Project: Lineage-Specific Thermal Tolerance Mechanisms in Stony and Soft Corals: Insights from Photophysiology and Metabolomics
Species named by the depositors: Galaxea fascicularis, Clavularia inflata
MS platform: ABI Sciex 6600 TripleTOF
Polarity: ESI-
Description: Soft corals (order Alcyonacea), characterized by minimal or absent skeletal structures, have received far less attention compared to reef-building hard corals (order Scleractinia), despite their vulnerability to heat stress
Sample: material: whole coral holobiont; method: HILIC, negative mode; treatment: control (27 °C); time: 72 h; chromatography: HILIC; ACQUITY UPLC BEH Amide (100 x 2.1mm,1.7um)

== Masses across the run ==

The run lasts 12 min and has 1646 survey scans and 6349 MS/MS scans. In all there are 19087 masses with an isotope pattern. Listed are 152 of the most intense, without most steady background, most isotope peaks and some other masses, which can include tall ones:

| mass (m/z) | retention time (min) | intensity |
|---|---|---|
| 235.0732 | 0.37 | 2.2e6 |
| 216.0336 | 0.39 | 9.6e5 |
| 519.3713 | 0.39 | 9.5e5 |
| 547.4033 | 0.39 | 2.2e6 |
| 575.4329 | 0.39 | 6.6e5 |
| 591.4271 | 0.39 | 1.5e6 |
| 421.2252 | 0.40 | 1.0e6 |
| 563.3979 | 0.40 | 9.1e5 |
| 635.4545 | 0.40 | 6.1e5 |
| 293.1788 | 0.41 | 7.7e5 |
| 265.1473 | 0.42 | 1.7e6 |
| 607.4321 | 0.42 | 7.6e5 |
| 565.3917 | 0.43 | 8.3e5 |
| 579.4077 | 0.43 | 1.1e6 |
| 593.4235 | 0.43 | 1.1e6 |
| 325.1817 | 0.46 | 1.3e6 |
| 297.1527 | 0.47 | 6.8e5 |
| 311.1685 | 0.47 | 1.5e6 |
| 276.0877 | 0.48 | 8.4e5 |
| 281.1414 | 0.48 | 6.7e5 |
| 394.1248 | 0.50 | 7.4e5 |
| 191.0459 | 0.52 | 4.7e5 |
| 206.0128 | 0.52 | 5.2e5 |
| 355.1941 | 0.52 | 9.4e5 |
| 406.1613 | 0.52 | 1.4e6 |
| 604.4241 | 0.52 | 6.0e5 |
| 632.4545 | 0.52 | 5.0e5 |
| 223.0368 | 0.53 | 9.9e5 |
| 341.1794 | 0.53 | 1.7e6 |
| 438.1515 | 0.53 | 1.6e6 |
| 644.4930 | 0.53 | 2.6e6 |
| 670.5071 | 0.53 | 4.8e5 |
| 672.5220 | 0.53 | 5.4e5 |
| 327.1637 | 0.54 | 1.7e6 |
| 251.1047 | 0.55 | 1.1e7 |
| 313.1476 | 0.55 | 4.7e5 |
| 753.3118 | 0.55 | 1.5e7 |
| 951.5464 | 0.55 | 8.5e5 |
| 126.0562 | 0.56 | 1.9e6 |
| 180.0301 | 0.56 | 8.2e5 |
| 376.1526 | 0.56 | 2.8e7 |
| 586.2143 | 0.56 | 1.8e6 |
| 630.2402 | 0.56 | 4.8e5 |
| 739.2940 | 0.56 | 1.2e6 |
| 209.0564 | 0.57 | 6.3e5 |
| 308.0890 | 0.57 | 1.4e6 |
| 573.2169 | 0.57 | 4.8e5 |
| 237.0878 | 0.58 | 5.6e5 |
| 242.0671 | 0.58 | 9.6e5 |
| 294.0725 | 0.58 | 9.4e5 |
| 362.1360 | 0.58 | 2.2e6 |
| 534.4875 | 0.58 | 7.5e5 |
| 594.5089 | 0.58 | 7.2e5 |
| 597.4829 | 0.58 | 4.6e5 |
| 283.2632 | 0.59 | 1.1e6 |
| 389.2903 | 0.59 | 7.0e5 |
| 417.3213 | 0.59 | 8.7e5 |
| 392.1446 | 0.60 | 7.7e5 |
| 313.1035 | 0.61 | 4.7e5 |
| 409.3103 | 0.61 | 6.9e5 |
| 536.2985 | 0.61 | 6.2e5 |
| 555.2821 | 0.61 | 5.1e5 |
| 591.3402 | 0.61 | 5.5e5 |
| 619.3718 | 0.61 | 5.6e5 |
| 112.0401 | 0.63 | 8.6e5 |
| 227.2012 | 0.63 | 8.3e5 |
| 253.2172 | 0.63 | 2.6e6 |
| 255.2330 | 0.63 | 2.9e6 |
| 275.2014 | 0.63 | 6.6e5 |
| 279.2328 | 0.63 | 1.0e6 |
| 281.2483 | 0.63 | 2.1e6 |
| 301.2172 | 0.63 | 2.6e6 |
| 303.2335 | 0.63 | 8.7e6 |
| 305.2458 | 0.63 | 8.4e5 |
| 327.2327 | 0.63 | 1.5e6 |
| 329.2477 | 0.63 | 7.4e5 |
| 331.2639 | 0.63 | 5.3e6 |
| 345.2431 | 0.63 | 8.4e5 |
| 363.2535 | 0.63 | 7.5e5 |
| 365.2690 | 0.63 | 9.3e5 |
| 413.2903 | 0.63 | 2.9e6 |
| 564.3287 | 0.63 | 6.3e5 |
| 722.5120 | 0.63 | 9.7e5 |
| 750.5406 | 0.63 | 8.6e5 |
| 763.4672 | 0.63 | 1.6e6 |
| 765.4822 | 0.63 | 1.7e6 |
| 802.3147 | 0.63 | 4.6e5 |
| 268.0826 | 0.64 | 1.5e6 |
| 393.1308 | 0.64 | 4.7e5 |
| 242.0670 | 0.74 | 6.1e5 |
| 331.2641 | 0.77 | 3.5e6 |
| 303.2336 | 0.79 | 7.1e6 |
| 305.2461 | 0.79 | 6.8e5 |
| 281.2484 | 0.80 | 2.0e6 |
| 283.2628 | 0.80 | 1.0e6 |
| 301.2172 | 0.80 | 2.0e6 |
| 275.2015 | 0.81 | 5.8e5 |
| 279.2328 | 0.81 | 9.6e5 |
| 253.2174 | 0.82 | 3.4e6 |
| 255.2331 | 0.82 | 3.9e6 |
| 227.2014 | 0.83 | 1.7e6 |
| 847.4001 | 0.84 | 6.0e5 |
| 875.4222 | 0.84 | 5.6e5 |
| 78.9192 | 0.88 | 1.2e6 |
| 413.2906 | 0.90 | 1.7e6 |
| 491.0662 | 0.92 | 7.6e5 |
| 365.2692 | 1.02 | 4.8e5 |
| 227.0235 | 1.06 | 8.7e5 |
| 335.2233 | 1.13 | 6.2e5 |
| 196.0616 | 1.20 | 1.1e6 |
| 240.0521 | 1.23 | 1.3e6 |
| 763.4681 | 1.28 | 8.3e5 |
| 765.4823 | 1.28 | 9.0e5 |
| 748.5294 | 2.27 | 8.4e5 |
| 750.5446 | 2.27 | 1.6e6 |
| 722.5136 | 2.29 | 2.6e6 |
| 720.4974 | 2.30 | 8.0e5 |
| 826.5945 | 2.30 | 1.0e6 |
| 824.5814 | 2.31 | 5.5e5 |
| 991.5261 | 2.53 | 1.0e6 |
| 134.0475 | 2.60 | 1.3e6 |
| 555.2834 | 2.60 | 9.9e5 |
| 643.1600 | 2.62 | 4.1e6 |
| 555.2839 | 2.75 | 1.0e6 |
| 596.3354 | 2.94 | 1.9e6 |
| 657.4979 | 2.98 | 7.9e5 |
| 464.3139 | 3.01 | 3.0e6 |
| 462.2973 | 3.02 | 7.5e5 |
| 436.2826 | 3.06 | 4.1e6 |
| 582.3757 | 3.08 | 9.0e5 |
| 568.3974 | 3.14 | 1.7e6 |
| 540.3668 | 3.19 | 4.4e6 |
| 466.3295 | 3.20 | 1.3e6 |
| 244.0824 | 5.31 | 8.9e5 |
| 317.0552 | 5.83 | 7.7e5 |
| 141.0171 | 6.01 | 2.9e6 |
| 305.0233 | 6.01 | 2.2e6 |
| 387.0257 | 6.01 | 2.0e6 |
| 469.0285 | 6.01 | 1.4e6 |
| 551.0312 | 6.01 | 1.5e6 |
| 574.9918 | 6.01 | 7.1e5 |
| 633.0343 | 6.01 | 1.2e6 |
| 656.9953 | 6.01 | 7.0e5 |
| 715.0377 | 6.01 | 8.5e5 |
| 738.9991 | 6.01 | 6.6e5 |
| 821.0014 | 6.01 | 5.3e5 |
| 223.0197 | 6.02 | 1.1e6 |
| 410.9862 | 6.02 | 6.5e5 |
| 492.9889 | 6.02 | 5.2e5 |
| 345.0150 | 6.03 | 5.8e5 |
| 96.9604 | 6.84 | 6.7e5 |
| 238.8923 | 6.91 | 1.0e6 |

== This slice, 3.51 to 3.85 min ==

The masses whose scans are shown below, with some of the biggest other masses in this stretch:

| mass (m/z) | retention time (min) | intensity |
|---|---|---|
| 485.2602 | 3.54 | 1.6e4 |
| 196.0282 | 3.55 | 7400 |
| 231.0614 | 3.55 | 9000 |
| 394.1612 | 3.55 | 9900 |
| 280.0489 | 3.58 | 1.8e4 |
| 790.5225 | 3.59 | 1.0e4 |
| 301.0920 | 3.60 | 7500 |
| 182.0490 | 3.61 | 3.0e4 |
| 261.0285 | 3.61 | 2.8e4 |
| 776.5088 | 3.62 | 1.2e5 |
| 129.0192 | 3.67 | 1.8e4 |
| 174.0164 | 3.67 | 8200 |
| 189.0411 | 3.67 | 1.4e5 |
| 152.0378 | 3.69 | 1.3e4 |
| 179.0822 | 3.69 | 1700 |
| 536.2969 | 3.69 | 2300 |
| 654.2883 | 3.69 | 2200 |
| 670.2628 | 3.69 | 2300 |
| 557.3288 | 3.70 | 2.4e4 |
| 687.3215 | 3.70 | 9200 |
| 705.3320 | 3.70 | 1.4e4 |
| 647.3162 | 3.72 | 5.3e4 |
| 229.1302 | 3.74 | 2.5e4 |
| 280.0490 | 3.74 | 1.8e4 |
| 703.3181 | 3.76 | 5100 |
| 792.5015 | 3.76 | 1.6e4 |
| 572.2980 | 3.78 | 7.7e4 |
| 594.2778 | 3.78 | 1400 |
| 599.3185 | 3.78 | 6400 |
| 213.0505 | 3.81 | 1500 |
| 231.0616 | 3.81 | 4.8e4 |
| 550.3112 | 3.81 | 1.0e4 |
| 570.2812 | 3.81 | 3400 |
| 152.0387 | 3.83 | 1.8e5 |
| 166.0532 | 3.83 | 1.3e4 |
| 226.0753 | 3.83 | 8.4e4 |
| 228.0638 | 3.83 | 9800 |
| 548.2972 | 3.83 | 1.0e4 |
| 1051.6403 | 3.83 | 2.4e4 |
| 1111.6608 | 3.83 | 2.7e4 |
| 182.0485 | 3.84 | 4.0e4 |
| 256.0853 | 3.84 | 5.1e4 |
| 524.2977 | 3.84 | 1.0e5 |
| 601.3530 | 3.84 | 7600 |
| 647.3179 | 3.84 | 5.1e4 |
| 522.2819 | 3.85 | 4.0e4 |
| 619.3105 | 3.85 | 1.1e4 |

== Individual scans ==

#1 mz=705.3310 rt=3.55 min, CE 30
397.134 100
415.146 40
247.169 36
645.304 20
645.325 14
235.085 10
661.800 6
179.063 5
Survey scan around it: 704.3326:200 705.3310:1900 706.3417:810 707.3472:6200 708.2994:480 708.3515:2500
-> Ranked ion formulas (unconfirmed): C42H49F3O4P- 0.83. If right, neutral C42H50F3O4P, [M-H]-. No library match.

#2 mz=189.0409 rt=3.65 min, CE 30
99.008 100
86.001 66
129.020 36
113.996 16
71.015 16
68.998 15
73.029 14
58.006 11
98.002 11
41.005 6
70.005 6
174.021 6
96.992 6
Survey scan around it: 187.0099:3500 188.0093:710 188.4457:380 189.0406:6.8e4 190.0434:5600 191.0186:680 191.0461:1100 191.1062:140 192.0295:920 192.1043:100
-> Composition C7H9O6-; not identified further.
Fragment ions:
129.020 C5H5O4-
99.008 C4H3O3-
96.992 C4HO3-
73.029 C3H5O2-
71.015 C3H3O2-
68.998 C3HO2-
41.005 C2HO-

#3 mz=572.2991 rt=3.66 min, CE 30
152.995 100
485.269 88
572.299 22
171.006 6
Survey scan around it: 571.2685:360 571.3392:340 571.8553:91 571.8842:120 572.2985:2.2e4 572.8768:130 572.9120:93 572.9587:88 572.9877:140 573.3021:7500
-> A weak lead: LPS 22:4, C28H48NO9P, [M-H]-.
Fragment ions:
572.299 C28H47NO9P- precursor
485.269 C25H42O7P-
171.006 C3H8O6P-
152.995 C3H6O5P-

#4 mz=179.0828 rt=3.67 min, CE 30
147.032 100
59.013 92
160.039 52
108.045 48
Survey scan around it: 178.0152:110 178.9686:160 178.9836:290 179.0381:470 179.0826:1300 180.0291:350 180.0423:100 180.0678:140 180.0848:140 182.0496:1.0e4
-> C9H11N2O2-; most likely C9H12N2O2 as [M-H]-. No structure assigned. This scan alone may not settle the call.
Structure candidates for C9H12N2O2 [M-H]-, most likely first:
5-Hydroxykynurenamine, NCCC(=O)c1cc(O)ccc1N: 21%
3-Hydroxykynurenamine, NCCC(=O)c1cccc(O)c1N: 10%
something else: 69%
Fragment ions:
108.045 C6H6NO-
59.013 C2H3O2-

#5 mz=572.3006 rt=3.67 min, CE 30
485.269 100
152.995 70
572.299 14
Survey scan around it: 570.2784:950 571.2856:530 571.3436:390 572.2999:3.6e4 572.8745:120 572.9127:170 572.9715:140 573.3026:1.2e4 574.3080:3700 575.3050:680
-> A weak lead: LPS 20:1, C26H50NO9P, [M+Na-2H]-. This ion alone may not settle the call.

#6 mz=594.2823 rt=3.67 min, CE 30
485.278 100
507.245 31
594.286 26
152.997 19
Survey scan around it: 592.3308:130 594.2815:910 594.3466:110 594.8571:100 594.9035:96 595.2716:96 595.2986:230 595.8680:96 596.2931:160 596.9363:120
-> Elutes with scan 3, and together they fit one molecule, C28H48NO9P, as [M-H]- there and [M+Na-2H]- here. A weak lead: LPS 22:4, C28H48NO9P, [M+Na-2H]-. This ion alone may not settle the call.

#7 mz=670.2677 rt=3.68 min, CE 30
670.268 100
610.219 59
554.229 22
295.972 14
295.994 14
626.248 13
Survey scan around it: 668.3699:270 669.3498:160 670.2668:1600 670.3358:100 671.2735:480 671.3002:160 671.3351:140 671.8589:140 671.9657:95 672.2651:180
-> Ranked ion formulas (unconfirmed): C31H44NO15- 0.33; C26H44N3O17- 0.19. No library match.

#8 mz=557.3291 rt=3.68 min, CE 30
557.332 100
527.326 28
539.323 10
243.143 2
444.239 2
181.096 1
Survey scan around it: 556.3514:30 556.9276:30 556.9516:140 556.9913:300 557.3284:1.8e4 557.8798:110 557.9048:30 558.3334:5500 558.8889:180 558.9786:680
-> C25H45N6O8-; most likely C25H46N6O8 as [M-H]-. No structure assigned.

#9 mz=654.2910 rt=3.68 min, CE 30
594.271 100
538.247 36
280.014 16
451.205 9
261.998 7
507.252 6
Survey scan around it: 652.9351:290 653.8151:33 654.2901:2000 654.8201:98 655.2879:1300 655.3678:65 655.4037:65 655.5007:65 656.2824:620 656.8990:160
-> Mass differences fit C2H4O2 to 594.271. Ranked ion formulas (unconfirmed): C35H44NO11- 0.25. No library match.

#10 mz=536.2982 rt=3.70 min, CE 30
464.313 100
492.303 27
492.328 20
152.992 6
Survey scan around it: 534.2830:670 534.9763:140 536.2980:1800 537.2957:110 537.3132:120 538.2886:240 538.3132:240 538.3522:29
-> Ranked ion formulas (unconfirmed): C28H46N3O3S2- 0.09. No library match.

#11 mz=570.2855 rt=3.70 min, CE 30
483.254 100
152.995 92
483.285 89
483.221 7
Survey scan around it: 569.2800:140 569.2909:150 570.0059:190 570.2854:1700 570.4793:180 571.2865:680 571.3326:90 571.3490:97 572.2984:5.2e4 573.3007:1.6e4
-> Composition C28H45NO9P-; not identified further. Likely class: Glycerophospholipids.
Fragment ions:
483.285 C26H44O6P-
152.995 C3H6O5P-

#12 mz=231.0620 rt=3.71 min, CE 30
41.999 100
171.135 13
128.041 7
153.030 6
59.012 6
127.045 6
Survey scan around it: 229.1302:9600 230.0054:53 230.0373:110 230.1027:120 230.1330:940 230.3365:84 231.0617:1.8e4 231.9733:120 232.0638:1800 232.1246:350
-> C8H11N2O6-; most likely C8H12N2O6 as [M-H]-. No structure assigned. This scan alone may not settle the call.
Fragment ions:
153.030 C6H5N2O3-
59.012 C2H3O2-
41.999 CNO-

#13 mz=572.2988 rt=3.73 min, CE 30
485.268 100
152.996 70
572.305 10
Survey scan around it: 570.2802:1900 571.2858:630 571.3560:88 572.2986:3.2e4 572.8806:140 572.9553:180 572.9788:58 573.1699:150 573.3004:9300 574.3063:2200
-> A weak lead: LPS 20:1, C26H50NO9P, [M+Na-2H]-. This ion alone may not settle the call.

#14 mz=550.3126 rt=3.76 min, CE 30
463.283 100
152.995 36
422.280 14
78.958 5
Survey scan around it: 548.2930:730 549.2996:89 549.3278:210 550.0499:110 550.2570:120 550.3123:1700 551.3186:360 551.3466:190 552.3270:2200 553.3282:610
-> C26H49NO9P-; most likely C26H50NO9P as [M-H]-. No structure assigned. Likely class: Glycerophospholipids.
Fragment ions:
463.283 C23H44O7P-
422.280 C24H41NO3P-
152.995 C3H6O5P-
78.958 O3P-

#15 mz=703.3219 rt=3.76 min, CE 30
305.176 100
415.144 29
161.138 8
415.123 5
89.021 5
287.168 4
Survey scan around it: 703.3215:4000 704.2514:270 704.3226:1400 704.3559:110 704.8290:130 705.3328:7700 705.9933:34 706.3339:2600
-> Ranked ion formulas (unconfirmed): C41H46F3N2O3S- 0.16. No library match.

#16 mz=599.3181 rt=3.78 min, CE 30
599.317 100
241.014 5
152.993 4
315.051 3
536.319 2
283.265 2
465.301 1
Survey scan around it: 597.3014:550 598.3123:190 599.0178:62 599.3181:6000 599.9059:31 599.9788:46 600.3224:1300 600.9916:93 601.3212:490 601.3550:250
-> Level 3: LPI 18:0 | C27H53O12P | [M-H]-. Branching and the place of the chain on the backbone are not determined.
Fragment ions:
599.317 C27H52O12P- precursor
465.301 C23H46O7P-
283.265 C18H35O2-

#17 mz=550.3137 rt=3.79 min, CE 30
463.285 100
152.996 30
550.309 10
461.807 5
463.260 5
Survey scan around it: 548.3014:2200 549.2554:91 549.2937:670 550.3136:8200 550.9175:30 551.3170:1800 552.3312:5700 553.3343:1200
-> Composition C26H49NO9P-; not identified further.

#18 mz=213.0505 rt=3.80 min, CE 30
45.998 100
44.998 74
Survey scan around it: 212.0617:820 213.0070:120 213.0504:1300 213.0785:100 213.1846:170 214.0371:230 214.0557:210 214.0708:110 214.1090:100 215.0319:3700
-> Best ion formula, uncertain: C8H9N2O5-. This ion alone may not settle the call. Some main peaks are unassigned, so the spectrum may be mixed.

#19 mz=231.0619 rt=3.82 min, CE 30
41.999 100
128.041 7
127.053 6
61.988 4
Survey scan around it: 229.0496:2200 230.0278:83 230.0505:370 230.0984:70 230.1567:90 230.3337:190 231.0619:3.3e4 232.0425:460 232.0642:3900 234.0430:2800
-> C8H11N2O6-; most likely C8H12N2O6 as [M-H]-. No structure assigned. This scan alone may not settle the call.
Fragment ions:
41.999 CNO-

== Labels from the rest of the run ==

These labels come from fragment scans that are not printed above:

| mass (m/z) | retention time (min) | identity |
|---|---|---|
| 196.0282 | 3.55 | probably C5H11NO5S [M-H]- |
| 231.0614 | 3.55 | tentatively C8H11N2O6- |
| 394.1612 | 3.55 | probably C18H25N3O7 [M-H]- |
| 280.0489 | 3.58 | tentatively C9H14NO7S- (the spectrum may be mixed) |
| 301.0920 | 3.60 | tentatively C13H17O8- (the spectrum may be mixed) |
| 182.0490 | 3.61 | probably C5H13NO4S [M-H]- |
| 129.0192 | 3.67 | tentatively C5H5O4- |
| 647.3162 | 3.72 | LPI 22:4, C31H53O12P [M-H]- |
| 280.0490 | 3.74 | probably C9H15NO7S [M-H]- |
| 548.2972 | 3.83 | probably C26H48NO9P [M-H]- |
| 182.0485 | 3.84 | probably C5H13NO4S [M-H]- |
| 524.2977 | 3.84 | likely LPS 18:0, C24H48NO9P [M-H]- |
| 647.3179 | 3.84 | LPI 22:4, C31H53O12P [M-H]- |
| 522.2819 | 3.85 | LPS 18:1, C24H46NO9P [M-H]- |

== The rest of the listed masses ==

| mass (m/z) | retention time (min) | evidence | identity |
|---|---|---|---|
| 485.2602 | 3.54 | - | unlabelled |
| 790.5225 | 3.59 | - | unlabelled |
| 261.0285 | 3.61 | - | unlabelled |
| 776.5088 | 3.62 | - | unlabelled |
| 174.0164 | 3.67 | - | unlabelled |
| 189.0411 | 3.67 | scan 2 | C7H9O6- |
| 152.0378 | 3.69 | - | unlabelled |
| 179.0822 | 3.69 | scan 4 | probably C9H12N2O2 [M-H]- |
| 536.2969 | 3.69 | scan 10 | unlabelled |
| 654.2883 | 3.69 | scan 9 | unlabelled |
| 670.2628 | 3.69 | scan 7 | unlabelled |
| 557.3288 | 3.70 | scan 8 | probably C25H46N6O8 [M-H]- |
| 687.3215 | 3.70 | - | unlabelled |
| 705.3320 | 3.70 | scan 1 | unlabelled |
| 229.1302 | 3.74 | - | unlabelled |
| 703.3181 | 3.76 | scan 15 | unlabelled |
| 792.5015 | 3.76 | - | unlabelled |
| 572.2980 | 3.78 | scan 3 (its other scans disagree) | tentatively LPS 22:4, C28H48NO9P [M-H]- |
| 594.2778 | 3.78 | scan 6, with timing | probably [M+Na-2H]- of the molecule that gives 572.2980 (tentatively LPS 22:4) |
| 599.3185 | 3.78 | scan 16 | LPI 18:0, C27H53O12P [M-H]- |
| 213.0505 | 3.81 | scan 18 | tentatively C8H9N2O5- (the spectrum may be mixed) |
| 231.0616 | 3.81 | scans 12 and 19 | probably C8H12N2O6 [M-H]- |
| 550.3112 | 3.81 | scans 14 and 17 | probably C26H50NO9P [M-H]- |
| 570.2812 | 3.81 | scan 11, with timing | C28H45NO9P-, though it may just be [M+Na-2H]- of the molecule that gives 548.2972 (C26H48NO9P) |
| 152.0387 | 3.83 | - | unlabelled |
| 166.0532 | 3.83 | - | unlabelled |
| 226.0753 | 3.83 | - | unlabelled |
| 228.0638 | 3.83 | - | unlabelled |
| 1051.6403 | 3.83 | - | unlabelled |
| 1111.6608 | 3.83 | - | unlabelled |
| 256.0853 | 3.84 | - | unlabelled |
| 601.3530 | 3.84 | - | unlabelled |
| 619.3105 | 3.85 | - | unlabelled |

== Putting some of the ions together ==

- At 3.78 min, 2 masses probably come from one molecule, tentatively LPS 22:4 (C28H48NO9P): 572.2980 [M-H]- and 594.2778 [M+Na-2H]-.